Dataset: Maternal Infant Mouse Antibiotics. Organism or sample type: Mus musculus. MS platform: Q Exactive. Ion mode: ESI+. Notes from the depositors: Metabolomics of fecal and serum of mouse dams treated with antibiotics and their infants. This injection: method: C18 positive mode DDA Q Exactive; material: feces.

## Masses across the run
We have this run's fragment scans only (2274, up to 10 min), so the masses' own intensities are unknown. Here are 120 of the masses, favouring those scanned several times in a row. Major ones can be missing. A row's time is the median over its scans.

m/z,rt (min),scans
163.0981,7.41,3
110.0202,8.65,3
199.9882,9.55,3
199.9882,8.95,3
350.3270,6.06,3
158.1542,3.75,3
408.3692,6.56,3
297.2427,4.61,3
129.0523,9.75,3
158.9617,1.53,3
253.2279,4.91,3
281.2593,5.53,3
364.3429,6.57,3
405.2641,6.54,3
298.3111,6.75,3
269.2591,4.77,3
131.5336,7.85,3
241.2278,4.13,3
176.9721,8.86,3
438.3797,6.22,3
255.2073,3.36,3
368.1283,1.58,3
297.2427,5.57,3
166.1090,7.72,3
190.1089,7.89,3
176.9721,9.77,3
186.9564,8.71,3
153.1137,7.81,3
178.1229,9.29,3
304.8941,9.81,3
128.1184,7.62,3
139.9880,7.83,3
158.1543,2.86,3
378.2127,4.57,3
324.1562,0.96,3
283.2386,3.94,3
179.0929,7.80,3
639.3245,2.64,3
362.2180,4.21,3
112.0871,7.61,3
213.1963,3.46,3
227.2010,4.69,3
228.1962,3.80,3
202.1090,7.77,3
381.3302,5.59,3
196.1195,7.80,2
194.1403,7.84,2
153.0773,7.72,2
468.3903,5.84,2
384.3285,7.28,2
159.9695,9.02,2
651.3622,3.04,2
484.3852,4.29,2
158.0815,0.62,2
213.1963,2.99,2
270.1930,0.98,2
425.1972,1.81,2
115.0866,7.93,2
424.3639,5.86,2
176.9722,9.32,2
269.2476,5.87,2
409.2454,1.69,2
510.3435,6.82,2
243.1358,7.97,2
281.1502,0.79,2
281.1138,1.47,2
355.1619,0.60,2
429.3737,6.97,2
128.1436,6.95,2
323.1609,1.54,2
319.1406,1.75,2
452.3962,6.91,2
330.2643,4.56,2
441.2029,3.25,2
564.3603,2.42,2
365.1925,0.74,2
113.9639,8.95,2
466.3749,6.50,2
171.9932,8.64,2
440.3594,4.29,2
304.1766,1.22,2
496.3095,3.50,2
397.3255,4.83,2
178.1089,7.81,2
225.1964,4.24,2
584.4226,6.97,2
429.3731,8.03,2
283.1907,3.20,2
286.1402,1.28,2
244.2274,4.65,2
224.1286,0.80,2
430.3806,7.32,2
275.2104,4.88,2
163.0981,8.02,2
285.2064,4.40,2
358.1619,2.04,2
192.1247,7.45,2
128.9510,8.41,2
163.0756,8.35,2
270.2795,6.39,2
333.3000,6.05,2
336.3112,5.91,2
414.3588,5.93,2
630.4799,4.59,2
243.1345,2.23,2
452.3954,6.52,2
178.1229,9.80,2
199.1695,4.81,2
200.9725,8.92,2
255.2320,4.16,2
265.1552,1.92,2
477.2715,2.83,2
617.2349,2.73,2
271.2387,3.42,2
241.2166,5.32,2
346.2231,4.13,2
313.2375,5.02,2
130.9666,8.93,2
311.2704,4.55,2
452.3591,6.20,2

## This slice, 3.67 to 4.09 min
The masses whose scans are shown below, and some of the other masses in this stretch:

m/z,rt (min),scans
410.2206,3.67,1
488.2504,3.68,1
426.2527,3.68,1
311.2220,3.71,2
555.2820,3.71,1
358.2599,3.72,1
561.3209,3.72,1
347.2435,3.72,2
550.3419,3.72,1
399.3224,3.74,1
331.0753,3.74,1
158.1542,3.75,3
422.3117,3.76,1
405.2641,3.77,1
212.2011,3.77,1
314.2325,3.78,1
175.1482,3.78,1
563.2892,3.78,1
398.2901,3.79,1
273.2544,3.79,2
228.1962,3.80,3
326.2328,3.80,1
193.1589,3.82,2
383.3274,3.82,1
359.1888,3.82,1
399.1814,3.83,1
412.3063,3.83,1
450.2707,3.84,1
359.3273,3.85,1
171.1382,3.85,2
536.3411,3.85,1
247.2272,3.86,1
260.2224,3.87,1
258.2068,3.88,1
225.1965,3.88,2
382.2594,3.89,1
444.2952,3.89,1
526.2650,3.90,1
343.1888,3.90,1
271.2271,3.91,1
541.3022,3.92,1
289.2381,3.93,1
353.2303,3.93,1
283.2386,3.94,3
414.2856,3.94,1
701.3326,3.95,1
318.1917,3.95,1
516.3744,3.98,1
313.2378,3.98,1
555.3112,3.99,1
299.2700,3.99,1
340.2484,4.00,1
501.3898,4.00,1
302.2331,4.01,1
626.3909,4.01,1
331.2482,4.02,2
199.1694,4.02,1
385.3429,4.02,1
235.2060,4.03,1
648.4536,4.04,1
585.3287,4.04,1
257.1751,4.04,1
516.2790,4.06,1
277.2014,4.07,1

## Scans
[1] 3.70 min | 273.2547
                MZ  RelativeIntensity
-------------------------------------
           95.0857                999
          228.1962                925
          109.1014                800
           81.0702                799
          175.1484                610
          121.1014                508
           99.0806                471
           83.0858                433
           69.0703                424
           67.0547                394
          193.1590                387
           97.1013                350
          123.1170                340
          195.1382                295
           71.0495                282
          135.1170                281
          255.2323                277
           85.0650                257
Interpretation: Precursor loses C2H7N to 228.1962. Formula candidates: C15H33N2O2+ 0.63. Top candidate: [M+H]+ of C15H32N2O2. If C15H33N2O2+: assigned ions: 228.1962 C13H26NO2+, 135.1170 C10H15+, 123.1170 C9H15+, 121.1014 C9H13+, 109.1014 C8H13+, 99.0806 C6H11O+, 97.1013 C7H13+, 95.0857 C7H11+, 85.0650 C5H9O+, 83.0858 C6H11+, 81.0702 C6H9+, 71.0495 C4H7O+, 69.0703 C5H9+, 67.0547 C5H7+.

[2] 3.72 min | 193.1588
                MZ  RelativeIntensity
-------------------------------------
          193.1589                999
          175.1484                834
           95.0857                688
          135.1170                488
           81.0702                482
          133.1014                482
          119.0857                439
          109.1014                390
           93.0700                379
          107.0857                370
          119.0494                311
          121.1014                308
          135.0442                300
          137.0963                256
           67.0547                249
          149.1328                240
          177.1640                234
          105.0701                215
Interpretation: Composition C13H21O+; not identified further. Estimated probability 1.00.
Peak assignments: 193.1589 = C13H21O+ (precursor); 175.1484 = C13H19+ loss of H2O; 149.1328 = C11H17+ loss of C2H4O; 137.0963 = C9H13O+ loss of C4H8; 135.1170 = C10H15+ loss of C3H6O; 133.1014 = C10H13+ loss of C3H8O; 121.1014 = C9H13+ loss of C4H8O; 119.0857 = C9H11+ loss of C4H10O; 109.1014 = C8H13+ loss of C5H8O; 107.0857 = C8H11+ loss of C5H10O; 105.0701 = C8H9+ loss of C5H12O; 95.0857 = C7H11+ loss of C6H10O; 93.0700 = C7H9+; 81.0702 = C6H9+; 67.0547 = C5H7+

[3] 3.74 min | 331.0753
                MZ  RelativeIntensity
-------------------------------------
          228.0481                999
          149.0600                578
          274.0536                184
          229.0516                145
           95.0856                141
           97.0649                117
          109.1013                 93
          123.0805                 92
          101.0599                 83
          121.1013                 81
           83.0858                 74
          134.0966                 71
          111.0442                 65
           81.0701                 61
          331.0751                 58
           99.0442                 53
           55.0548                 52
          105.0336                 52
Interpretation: Formula candidates: C16H15N2O4S+ 0.70; C10H16N2NaO9+ 0.30. Top candidate: [M+H]+ of C16H14N2O4S. If C16H15N2O4S+: fragments: 274.0536 C14H12NO3S+, 228.0481 C13H10NOS+, 149.0600 C9H9O2+, 123.0805 C8H11O+, 111.0442 C6H7O2+, 105.0336 C7H5O+, 101.0599 C5H9O2+, 99.0442 C5H7O2+, 97.0649 C6H9O+, 81.0701 C6H9+, 55.0548 C4H7+.

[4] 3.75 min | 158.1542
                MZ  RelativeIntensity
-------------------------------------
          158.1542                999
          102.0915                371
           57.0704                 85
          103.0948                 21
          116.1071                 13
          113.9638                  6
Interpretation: Likely formula C9H19NO ([M+H]+, ion C9H20NO+). Estimated probability 0.98.
Peak assignments: 158.1542 = C9H20NO+ (precursor); 102.0915 = C5H12NO+ loss of C4H8; 57.0704 = C4H9+

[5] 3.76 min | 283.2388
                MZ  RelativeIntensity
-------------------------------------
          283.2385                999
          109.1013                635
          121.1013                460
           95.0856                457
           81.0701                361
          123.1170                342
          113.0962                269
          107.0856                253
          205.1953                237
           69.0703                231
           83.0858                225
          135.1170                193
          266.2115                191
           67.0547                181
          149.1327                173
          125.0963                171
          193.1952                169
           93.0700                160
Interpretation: Likely formula C16H30N2O2 ([M+H]+, ion C16H31N2O2+). This scan alone may not settle the call. Estimated probability 0.76.
Peak assignments: 283.2385 = C16H31N2O2+ (precursor); 266.2115 = C16H28NO2+ loss of NH3; 205.1953 = C15H25+ loss of CH6N2O2; 193.1952 = C14H25+ loss of C2H6N2O2; 149.1327 = C11H17+; 135.1170 = C10H15+; 125.0963 = C8H13O+; 123.1170 = C9H15+; 121.1013 = C9H13+; 113.0962 = C7H13O+; 109.1013 = C8H13+; 107.0856 = C8H11+; 95.0856 = C7H11+; 93.0700 = C7H9+; 83.0858 = C6H11+; 81.0701 = C6H9+; 69.0703 = C5H9+; 67.0547 = C5H7+

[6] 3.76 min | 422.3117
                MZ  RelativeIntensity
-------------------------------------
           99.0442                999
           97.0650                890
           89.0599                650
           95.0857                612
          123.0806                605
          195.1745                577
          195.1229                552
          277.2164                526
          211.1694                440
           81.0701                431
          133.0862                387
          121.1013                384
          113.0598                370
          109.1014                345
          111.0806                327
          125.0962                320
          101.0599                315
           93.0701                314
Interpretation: Best ion formula, uncertain: C21H44NO7+. Estimated probability 0.57.
Peak assignments: 277.2164 = C18H29O2+; 211.1694 = C13H23O2+; 195.1745 = C13H23O+; 195.1229 = C8H19O5+; 133.0862 = C6H13O3+; 125.0962 = C8H13O+; 123.0806 = C8H11O+; 121.1013 = C9H13+; 113.0598 = C6H9O2+; 111.0806 = C7H11O+; 109.1014 = C8H13+; 101.0599 = C5H9O2+; 99.0442 = C5H7O2+; 97.0650 = C6H9O+; 95.0857 = C7H11+; 93.0701 = C7H9+; 89.0599 = C4H9O2+; 81.0701 = C6H9+

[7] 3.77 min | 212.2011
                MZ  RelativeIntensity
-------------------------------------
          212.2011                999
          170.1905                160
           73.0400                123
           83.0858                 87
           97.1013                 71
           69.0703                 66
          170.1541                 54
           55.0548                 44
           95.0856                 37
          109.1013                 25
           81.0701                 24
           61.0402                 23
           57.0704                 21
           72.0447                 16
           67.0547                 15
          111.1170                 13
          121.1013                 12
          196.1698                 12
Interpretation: Likely formula C13H25NO ([M+H]+, ion C13H26NO+). Estimated probability 0.90.
Candidates for C13H25NO [M+H]+, with the chance of each: N-undec-10-enylacetamide, C=CCCCCCCCCCNC(C)=O, p=0.26; none of these, p=0.74
Peak assignments: 212.2011 = C13H26NO+ (precursor); 196.1698 = C12H22NO+ loss of CH4; 170.1905 = C11H24N+ loss of C2H2O; 170.1541 = C10H20NO+ loss of C3H6; 111.1170 = C8H15+; 109.1013 = C8H13+; 97.1013 = C7H13+; 95.0856 = C7H11+; 83.0858 = C6H11+; 81.0701 = C6H9+; 72.0447 = C3H6NO+; 69.0703 = C5H9+; 67.0547 = C5H7+; 57.0704 = C4H9+; 55.0548 = C4H7+

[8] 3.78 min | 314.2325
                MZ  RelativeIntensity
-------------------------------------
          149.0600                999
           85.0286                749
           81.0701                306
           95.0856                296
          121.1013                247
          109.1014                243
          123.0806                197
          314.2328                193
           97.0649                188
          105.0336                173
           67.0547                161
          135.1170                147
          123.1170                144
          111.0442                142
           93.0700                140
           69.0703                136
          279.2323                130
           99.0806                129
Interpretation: Best ion formula, uncertain: C17H32NO4+. Estimated probability 0.59.
Peak assignments: 314.2328 = C17H32NO4+ (precursor); 149.0600 = C9H9O2+; 135.1170 = C10H15+; 123.1170 = C9H15+; 123.0806 = C8H11O+; 121.1013 = C9H13+; 111.0442 = C6H7O2+; 109.1014 = C8H13+; 105.0336 = C7H5O+; 99.0806 = C6H11O+; 97.0649 = C6H9O+; 95.0856 = C7H11+; 93.0700 = C7H9+; 85.0286 = C4H5O2+; 81.0701 = C6H9+; 69.0703 = C5H9+; 67.0547 = C5H7+

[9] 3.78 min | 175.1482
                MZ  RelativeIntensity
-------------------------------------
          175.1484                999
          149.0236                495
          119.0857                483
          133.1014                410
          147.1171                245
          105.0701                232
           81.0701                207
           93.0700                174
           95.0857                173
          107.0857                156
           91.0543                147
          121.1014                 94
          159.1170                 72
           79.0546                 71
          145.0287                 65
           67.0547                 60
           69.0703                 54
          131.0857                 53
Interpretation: Composition C13H19+; not identified further. May be an in-source fragment. Estimated probability 0.96.
Peak assignments: 175.1484 = C13H19+ (precursor); 159.1170 = C12H15+ loss of CH4; 147.1171 = C11H15+ loss of C2H4; 133.1014 = C10H13+ loss of C3H6; 131.0857 = C10H11+ loss of C3H8; 121.1014 = C9H13+ loss of C4H6; 119.0857 = C9H11+ loss of C4H8; 107.0857 = C8H11+ loss of C5H8; 105.0701 = C8H9+ loss of C5H10; 95.0857 = C7H11+ loss of C6H8; 93.0700 = C7H9+ loss of C6H10; 91.0543 = C7H7+ loss of C6H12; 81.0701 = C6H9+ loss of C7H10; 79.0546 = C6H7+ loss of C7H12; 69.0703 = C5H9+; 67.0547 = C5H7+

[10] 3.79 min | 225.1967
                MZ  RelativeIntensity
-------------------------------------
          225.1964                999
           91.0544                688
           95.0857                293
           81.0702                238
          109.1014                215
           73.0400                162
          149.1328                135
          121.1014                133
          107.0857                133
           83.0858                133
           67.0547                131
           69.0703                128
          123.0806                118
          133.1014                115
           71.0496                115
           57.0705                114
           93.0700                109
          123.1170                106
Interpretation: Likely formula C13H24N2O ([M+H]+, ion C13H25N2O+). This scan alone may not settle the call. Estimated probability 0.81.
Peak assignments: 225.1964 = C13H25N2O+ (precursor); 149.1328 = C11H17+ loss of C2H8N2O; 133.1014 = C10H13+; 123.1170 = C9H15+; 123.0806 = C8H11O+; 121.1014 = C9H13+; 109.1014 = C8H13+; 107.0857 = C8H11+; 95.0857 = C7H11+; 93.0700 = C7H9+; 91.0544 = C7H7+; 83.0858 = C6H11+; 81.0702 = C6H9+; 73.0400 = C2H5N2O+; 71.0496 = C4H7O+; 69.0703 = C5H9+; 67.0547 = C5H7+; 57.0705 = C4H9+

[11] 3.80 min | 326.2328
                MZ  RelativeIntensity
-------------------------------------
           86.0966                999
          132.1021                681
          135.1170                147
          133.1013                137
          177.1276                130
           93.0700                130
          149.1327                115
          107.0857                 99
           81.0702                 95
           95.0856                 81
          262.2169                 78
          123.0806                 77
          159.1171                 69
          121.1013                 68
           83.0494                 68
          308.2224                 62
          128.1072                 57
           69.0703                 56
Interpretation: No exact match. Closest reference: JA-L-Ile, CCC=CCC1C(=O)CCC1CC(=O)NC(C(=O)O)C(C)CC ([M+H]+ 324.2169), shifted by +2.0157 (+H2). That gives C18H31NO4 ([M+H]+). The scaffold is a hypothesis.
Peak assignments: 308.2224 = C18H30NO3+ loss of H2O; 262.2169 = C17H28NO+ loss of CH2O2 + H2O; 177.1276 = C12H17O+; 149.1327 = C11H17+; 135.1170 = C10H15+; 133.1013 = C10H13+; 132.1021 = C6H14NO2+; 128.1072 = C7H14NO+; 123.0806 = C8H11O+; 121.1013 = C9H13+; 107.0857 = C8H11+; 95.0856 = C7H11+; 93.0700 = C7H9+; 86.0966 = C5H12N+; 83.0494 = C5H7O+; 81.0702 = C6H9+; 69.0703 = C5H9+

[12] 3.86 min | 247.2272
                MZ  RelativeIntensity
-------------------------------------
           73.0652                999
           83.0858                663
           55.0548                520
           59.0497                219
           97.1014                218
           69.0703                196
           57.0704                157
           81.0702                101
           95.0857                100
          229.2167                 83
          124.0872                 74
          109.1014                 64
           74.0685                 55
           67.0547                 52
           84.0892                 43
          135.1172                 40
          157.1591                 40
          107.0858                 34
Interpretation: Likely formula C14H30O3 ([M+H]+, ion C14H31O3+). Estimated probability 0.99.
Peak assignments: 229.2167 = C14H29O2+ loss of H2O; 157.1591 = C10H21O+ loss of C4H10O2; 135.1172 = C10H15+; 109.1014 = C8H13+; 97.1014 = C7H13+; 95.0857 = C7H11+; 83.0858 = C6H11+; 81.0702 = C6H9+; 73.0652 = C4H9O+; 69.0703 = C5H9+; 67.0547 = C5H7+; 59.0497 = C3H7O+; 57.0704 = C4H9+; 55.0548 = C4H7+

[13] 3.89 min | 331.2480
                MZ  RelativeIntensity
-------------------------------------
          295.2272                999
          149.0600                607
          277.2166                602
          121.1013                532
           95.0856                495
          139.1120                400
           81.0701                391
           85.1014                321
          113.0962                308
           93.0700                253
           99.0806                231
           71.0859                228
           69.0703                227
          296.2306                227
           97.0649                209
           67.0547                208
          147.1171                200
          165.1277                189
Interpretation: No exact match. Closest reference: FA 18:1;O2 ([M+H]+ 315.2530), shifted by +15.9949 (+O). Formula C18H34O5, [M+H]+. Probably an extra oxygen (hydroxylated or oxidized form); the site is not known. The formula is firmer than the structure.
Peak assignments: 295.2272 = C18H31O3+ loss of 2 H2O; 277.2166 = C18H29O2+ loss of 3 H2O; 165.1277 = C11H17O+; 149.0600 = C9H9O2+; 147.1171 = C11H15+; 139.1120 = C9H15O+; 121.1013 = C9H13+; 113.0962 = C7H13O+; 99.0806 = C6H11O+; 97.0649 = C6H9O+; 95.0856 = C7H11+; 93.0700 = C7H9+; 85.1014 = C6H13+; 81.0701 = C6H9+; 71.0859 = C5H11+; 69.0703 = C5H9+; 67.0547 = C5H7+

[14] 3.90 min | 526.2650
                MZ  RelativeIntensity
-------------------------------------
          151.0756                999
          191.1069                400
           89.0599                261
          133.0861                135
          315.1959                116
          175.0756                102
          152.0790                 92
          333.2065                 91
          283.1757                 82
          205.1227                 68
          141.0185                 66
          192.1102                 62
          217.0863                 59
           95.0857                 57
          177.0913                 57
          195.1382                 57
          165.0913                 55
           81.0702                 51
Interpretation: Likely formula C26H36O10 ([M+NH4]+, ion C26H40NO10+). Estimated probability 0.96. Class: Organooxygen compounds.
Peak assignments: 333.2065 = C20H29O4+; 315.1959 = C20H27O3+; 283.1757 = C12H27O7+; 217.0863 = C13H13O3+; 205.1227 = C13H17O2+; 195.1382 = C12H19O2+; 191.1069 = C12H15O2+; 177.0913 = C11H13O2+; 175.0756 = C11H11O2+; 165.0913 = C10H13O2+; 151.0756 = C9H11O2+; 141.0185 = C6H5O4+; 133.0861 = C6H13O3+; 95.0857 = C7H11+; 89.0599 = C4H9O2+; 81.0702 = C6H9+

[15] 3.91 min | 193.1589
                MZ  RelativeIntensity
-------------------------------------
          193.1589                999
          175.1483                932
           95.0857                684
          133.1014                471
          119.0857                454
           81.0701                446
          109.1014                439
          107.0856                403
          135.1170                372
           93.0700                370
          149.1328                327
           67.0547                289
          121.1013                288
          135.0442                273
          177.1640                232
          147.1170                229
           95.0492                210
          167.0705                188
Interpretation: Composition C13H21O+; not identified further. May be an in-source fragment. Estimated probability 1.00.
Peak assignments: 193.1589 = C13H21O+ (precursor); 175.1483 = C13H19+ loss of H2O; 149.1328 = C11H17+ loss of C2H4O; 147.1170 = C11H15+ loss of C2H6O; 135.1170 = C10H15+ loss of C3H6O; 133.1014 = C10H13+ loss of C3H8O; 121.1013 = C9H13+ loss of C4H8O; 119.0857 = C9H11+ loss of C4H10O; 109.1014 = C8H13+ loss of C5H8O; 107.0856 = C8H11+ loss of C5H10O; 95.0857 = C7H11+ loss of C6H10O; 95.0492 = C6H7O+ loss of C7H14; 93.0700 = C7H9+; 81.0701 = C6H9+; 67.0547 = C5H7+

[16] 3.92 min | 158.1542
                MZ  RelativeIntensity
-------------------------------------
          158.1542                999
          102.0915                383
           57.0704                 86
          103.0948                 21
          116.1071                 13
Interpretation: Likely formula C9H19NO ([M+H]+, ion C9H20NO+). Estimated probability 0.98.
Peak assignments: 158.1542 = C9H20NO+ (precursor); 102.0915 = C5H12NO+ loss of C4H8; 57.0704 = C4H9+

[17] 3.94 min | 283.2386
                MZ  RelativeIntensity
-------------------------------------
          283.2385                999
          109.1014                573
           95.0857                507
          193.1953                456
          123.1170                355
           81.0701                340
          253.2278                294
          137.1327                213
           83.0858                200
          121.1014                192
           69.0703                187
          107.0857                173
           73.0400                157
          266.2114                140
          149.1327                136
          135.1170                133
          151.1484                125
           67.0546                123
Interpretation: Likely formula C16H30N2O2 ([M+H]+, ion C16H31N2O2+). Estimated probability 0.86.
Peak assignments: 283.2385 = C16H31N2O2+ (precursor); 266.2114 = C16H28NO2+ loss of NH3; 253.2278 = C15H29N2O+ loss of CH2O; 193.1953 = C14H25+ loss of C2H6N2O2; 151.1484 = C11H19+; 149.1327 = C11H17+; 137.1327 = C10H17+; 135.1170 = C10H15+; 123.1170 = C9H15+; 121.1014 = C9H13+; 109.1014 = C8H13+; 107.0857 = C8H11+; 95.0857 = C7H11+; 83.0858 = C6H11+; 81.0701 = C6H9+; 73.0400 = C2H5N2O+; 69.0703 = C5H9+; 67.0546 = C5H7+

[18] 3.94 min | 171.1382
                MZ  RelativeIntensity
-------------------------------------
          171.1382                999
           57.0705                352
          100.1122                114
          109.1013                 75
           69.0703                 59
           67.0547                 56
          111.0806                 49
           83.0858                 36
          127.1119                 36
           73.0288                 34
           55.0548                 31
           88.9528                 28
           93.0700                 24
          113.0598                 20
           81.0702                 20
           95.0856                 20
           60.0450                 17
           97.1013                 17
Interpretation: Likely formula C10H18O2 ([M+H]+, ion C10H19O2+). Estimated probability 0.91.
Peak assignments: 171.1382 = C10H19O2+ (precursor); 127.1119 = C8H15O+ loss of C2H4O; 113.0598 = C6H9O2+ loss of C4H10; 111.0806 = C7H11O+ loss of C3H8O; 109.1013 = C8H13+ loss of C2H6O2; 97.1013 = C7H13+ loss of C3H6O2; 95.0856 = C7H11+ loss of C3H8O2; 93.0700 = C7H9+; 83.0858 = C6H11+ loss of C4H8O2; 81.0702 = C6H9+ loss of C4H10O2; 73.0288 = C3H5O2+ loss of C7H14; 69.0703 = C5H9+; 67.0547 = C5H7+; 57.0705 = C4H9+; 55.0548 = C4H7+

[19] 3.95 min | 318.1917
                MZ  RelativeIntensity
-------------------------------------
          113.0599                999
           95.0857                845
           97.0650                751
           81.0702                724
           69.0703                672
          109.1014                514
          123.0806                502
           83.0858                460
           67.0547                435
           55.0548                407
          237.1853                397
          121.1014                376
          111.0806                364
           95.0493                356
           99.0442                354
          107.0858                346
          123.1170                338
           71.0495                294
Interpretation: Best ion formula, uncertain: C15H28NO6+. Estimated probability 0.88.
Peak assignments: 123.1170 = C9H15+; 123.0806 = C8H11O+; 121.1014 = C9H13+; 113.0599 = C6H9O2+; 111.0806 = C7H11O+; 109.1014 = C8H13+; 107.0858 = C8H11+; 99.0442 = C5H7O2+; 97.0650 = C6H9O+; 95.0857 = C7H11+; 95.0493 = C6H7O+; 83.0858 = C6H11+; 81.0702 = C6H9+; 71.0495 = C4H7O+; 69.0703 = C5H9+; 67.0547 = C5H7+; 55.0548 = C4H7+

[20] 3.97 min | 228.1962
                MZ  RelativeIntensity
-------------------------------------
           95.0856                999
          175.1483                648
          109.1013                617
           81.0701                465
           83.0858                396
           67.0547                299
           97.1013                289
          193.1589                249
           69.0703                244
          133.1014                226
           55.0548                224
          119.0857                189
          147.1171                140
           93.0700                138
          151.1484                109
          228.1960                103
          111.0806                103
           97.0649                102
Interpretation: Composition C13H26NO2+; not identified further. Estimated probability 1.00. Class: Fatty Acyls.
Peak assignments: 228.1960 = C13H26NO2+ (precursor); 193.1589 = C13H21O+ loss of H2O + NH3; 175.1483 = C13H19+ loss of 2 H2O + NH3; 151.1484 = C11H19+ loss of C2H7NO2; 147.1171 = C11H15+; 133.1014 = C10H13+; 119.0857 = C9H11+; 111.0806 = C7H11O+; 109.1013 = C8H13+; 97.1013 = C7H13+; 97.0649 = C6H9O+; 95.0856 = C7H11+; 93.0700 = C7H9+; 83.0858 = C6H11+; 81.0701 = C6H9+; 69.0703 = C5H9+; 67.0547 = C5H7+; 55.0548 = C4H7+

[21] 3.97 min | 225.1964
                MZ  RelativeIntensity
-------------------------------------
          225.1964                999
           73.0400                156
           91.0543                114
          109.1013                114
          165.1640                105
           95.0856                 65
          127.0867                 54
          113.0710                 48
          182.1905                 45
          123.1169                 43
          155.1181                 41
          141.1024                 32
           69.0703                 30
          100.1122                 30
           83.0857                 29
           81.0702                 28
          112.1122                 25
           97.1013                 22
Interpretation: Composition C13H25N2O+; not identified further. Estimated probability 0.99.
Peak assignments: 225.1964 = C13H25N2O+ (precursor); 182.1905 = C12H24N+ loss of HNCO; 165.1640 = C12H21+ loss of CH4N2O; 155.1181 = C8H15N2O+ loss of C5H10; 141.1024 = C7H13N2O+ loss of C6H12; 127.0867 = C6H11N2O+ loss of C7H14; 123.1169 = C9H15+; 113.0710 = C5H9N2O+; 112.1122 = C7H14N+; 109.1013 = C8H13+; 100.1122 = C6H14N+; 97.1013 = C7H13+; 95.0856 = C7H11+; 91.0543 = C7H7+; 83.0857 = C6H11+; 81.0702 = C6H9+; 73.0400 = C2H5N2O+; 69.0703 = C5H9+

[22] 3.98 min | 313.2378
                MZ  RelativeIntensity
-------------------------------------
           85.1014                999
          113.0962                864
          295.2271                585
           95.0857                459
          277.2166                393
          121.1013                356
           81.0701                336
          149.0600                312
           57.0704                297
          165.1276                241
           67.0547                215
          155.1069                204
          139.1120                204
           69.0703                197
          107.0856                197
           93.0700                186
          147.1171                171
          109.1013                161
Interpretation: Appears at about the same time as scan 13, and the two masses fit one molecule, C18H34O5, as [M+H]+ there and [M+H-H2O]+ here. The ion is then C18H33O4+.
Candidates for C18H32O4 [M+H]+, with the chance of each: 10,12-dioxooctadecanoic acid, CCCCCCC(=O)CC(=O)CCCCCCCCC(=O)O, p=0.13; none of these, p=0.87
Peak assignments: 295.2271 = C18H31O3+ loss of H2O; 277.2166 = C18H29O2+ loss of 2 H2O; 165.1276 = C11H17O+; 155.1069 = C9H15O2+; 149.0600 = C9H9O2+; 147.1171 = C11H15+; 139.1120 = C9H15O+; 121.1013 = C9H13+; 113.0962 = C7H13O+; 109.1013 = C8H13+; 107.0856 = C8H11+; 95.0857 = C7H11+; 93.0700 = C7H9+; 85.1014 = C6H13+; 81.0701 = C6H9+; 69.0703 = C5H9+; 67.0547 = C5H7+; 57.0704 = C4H9+

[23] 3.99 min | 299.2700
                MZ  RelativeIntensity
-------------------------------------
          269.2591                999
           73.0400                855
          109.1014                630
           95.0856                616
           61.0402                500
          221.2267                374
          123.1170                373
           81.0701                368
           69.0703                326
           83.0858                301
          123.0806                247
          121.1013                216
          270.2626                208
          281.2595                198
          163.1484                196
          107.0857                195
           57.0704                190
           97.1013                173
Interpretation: Best formula C17H34N2O2 as [M+H]+; not identified further.
Peak assignments: 281.2595 = C17H33N2O+ loss of H2O; 269.2591 = C16H33N2O+ loss of CH2O; 221.2267 = C16H29+ loss of CH6N2O2; 163.1484 = C12H19+; 123.1170 = C9H15+; 123.0806 = C8H11O+; 121.1013 = C9H13+; 109.1014 = C8H13+; 107.0857 = C8H11+; 97.1013 = C7H13+; 95.0856 = C7H11+; 83.0858 = C6H11+; 81.0701 = C6H9+; 73.0400 = C2H5N2O+; 69.0703 = C5H9+; 57.0704 = C4H9+

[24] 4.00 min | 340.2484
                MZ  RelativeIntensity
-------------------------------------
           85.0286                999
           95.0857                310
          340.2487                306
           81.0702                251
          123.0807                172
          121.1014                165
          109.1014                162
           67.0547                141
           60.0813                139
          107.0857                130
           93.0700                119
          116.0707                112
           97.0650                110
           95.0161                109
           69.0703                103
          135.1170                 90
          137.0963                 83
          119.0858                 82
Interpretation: Best ion formula, uncertain: C19H34NO4+. This ion alone may not settle the call. Estimated probability 0.70.
Peak assignments: 340.2487 = C19H34NO4+ (precursor); 137.0963 = C9H13O+; 135.1170 = C10H15+; 123.0807 = C8H11O+; 121.1014 = C9H13+; 119.0858 = C9H11+; 116.0707 = C5H10NO2+; 109.1014 = C8H13+; 107.0857 = C8H11+; 97.0650 = C6H9O+; 95.0857 = C7H11+; 93.0700 = C7H9+; 85.0286 = C4H5O2+; 81.0702 = C6H9+; 69.0703 = C5H9+; 67.0547 = C5H7+; 60.0813 = C3H10N+

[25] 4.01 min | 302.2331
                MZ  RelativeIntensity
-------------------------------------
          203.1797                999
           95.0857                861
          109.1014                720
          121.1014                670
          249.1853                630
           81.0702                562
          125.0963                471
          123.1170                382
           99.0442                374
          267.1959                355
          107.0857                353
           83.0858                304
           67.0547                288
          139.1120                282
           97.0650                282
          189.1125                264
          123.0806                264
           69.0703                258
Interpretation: Composition C16H32NO4+; not identified further. Estimated probability 1.00.
Peak assignments: 267.1959 = C16H27O3+ loss of H2O + NH3; 249.1853 = C16H25O2+ loss of 2 H2O + NH3; 203.1797 = C15H23+; 189.1125 = C9H17O4+; 139.1120 = C9H15O+; 125.0963 = C8H13O+; 123.1170 = C9H15+; 123.0806 = C8H11O+; 121.1014 = C9H13+; 109.1014 = C8H13+; 107.0857 = C8H11+; 99.0442 = C5H7O2+; 97.0650 = C6H9O+; 95.0857 = C7H11+; 83.0858 = C6H11+; 81.0702 = C6H9+; 69.0703 = C5H9+; 67.0547 = C5H7+

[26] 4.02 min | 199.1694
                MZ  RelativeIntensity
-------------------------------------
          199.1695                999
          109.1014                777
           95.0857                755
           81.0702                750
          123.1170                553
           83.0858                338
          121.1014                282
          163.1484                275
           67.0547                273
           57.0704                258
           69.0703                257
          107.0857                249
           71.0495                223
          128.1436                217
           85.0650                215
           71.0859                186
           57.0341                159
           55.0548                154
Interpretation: Composition C12H23O2+; not identified further. Estimated probability 1.00.
Peak assignments: 199.1695 = C12H23O2+ (precursor); 163.1484 = C12H19+ loss of 2 H2O; 123.1170 = C9H15+ loss of C3H8O2; 121.1014 = C9H13+; 109.1014 = C8H13+ loss of C4H10O2; 107.0857 = C8H11+; 95.0857 = C7H11+; 85.0650 = C5H9O+; 83.0858 = C6H11+; 81.0702 = C6H9+; 71.0859 = C5H11+; 71.0495 = C4H7O+; 69.0703 = C5H9+; 67.0547 = C5H7+; 57.0704 = C4H9+; 57.0341 = C3H5O+; 55.0548 = C4H7+

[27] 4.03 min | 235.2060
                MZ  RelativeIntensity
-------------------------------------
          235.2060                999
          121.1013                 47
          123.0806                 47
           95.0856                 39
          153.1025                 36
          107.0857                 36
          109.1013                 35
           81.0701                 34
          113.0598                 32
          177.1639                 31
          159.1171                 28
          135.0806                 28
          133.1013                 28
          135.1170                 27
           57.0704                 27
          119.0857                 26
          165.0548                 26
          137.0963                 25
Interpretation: Best ion formula, uncertain: C16H27O+. Estimated probability 0.77.
Peak assignments: 235.2060 = C16H27O+ (precursor); 177.1639 = C13H21+ loss of C3H6O; 137.0963 = C9H13O+ loss of C7H14; 135.1170 = C10H15+; 135.0806 = C9H11O+; 133.1013 = C10H13+; 123.0806 = C8H11O+; 121.1013 = C9H13+; 119.0857 = C9H11+; 109.1013 = C8H13+; 107.0857 = C8H11+; 95.0856 = C7H11+; 81.0701 = C6H9+; 57.0704 = C4H9+

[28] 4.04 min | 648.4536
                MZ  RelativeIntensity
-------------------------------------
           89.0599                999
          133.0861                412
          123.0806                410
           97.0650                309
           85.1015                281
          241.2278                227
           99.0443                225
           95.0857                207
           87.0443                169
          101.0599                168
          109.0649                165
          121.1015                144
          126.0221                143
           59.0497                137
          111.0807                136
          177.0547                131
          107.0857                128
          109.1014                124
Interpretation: By mass alone: 133.0861 C6H13O3+, 123.0806 C8H11O+, 121.1015 C9H13+, 111.0807 C7H11O+, 109.1014 C8H13+, 109.0649 C7H9O+, 107.0857 C8H11+, 101.0599 C5H9O2+, 99.0443 C5H7O2+, 97.0650 C6H9O+, 95.0857 C7H11+, 89.0599 C4H9O2+, 87.0443 C4H7O2+, 85.1015 C6H13+, 59.0497 C3H7O+. Commonly read as 133.0861 (polyethylene glycol unit), 89.0599 (polyethylene glycol unit), though other structures fit.

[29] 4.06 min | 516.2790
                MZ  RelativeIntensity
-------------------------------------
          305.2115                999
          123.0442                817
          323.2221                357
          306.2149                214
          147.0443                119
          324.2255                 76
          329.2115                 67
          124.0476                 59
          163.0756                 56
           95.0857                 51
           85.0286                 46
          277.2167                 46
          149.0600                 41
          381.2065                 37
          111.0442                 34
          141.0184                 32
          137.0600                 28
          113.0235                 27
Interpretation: Likely formula C25H38O10 ([M+NH4]+, ion C25H42NO10+). Estimated probability 0.95.
Peak assignments: 323.2221 = C19H31O4+; 305.2115 = C19H29O3+; 277.2167 = C18H29O2+; 163.0756 = C10H11O2+; 149.0600 = C9H9O2+; 147.0443 = C9H7O2+; 123.0442 = C7H7O2+; 95.0857 = C7H11+; 85.0286 = C4H5O2+

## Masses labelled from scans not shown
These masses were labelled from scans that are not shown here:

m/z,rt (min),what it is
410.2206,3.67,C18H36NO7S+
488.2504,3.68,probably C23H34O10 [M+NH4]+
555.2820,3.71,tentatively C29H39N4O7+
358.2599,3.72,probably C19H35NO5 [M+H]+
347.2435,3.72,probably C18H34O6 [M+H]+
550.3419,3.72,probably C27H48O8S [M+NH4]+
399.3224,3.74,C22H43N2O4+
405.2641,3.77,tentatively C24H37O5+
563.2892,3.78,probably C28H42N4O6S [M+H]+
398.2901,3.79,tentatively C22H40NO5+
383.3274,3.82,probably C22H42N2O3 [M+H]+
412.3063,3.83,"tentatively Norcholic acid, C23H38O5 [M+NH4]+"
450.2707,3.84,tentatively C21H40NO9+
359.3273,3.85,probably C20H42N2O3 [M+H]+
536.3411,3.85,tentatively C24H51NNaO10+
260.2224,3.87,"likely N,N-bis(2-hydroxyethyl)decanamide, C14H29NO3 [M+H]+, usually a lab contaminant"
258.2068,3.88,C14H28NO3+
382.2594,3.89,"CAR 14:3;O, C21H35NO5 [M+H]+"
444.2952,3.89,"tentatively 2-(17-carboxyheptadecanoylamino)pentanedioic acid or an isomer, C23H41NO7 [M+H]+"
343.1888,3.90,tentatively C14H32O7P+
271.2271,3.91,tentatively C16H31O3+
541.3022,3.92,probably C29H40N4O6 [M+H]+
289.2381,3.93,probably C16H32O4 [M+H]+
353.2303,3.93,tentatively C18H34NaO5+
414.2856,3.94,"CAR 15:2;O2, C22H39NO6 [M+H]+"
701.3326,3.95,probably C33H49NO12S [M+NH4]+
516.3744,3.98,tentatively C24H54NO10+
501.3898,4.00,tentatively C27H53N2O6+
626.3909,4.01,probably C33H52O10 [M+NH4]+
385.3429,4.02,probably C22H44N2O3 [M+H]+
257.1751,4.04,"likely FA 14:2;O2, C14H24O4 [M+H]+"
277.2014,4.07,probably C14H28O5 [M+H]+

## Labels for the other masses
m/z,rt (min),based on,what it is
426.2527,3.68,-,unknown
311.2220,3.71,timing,probably [M+H-2H2O]+ of the molecule that gives 347.2435 (C18H34O6)
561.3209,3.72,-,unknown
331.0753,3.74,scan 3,unknown
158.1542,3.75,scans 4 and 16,probably C9H19NO [M+H]+
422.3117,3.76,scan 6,tentatively C21H44NO7+
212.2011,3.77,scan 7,probably C13H25NO [M+H]+
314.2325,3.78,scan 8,tentatively C17H32NO4+
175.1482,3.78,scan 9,probably C13H19+
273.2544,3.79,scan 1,unknown
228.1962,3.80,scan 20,C13H26NO2+
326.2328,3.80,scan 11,probably C18H31NO4 [M+H]+
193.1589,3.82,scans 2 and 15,C13H21O+
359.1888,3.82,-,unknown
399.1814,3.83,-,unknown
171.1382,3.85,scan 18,probably C10H18O2 [M+H]+
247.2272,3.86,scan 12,probably C14H30O3 [M+H]+
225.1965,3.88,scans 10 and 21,probably C13H24N2O [M+H]+
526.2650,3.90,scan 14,probably C26H36O10 [M+NH4]+
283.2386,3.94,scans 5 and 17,probably C16H30N2O2 [M+H]+
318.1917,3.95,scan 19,tentatively C15H28NO6+
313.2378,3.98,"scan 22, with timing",probably [M+H-H2O]+ of the molecule that gives 331.2482 (C18H34O5)
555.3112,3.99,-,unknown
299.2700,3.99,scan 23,probably C17H34N2O2 [M+H]+
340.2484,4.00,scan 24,tentatively C19H34NO4+
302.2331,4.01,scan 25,C16H32NO4+
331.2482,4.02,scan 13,probably C18H34O5 [M+H]+
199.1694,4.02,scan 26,C12H23O2+
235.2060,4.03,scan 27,tentatively C16H27O+
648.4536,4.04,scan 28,unknown
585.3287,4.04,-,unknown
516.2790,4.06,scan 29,probably C25H38O10 [M+NH4]+

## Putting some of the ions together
- At 3.72 min, 2 masses probably come from one molecule, C18H34O6: 347.2435 [M+H]+ and 311.2220 [M+H-2H2O]+.
- At 4.02 min, 2 masses probably come from one molecule, C18H34O5: 331.2482 [M+H]+ and 313.2378 [M+H-H2O]+.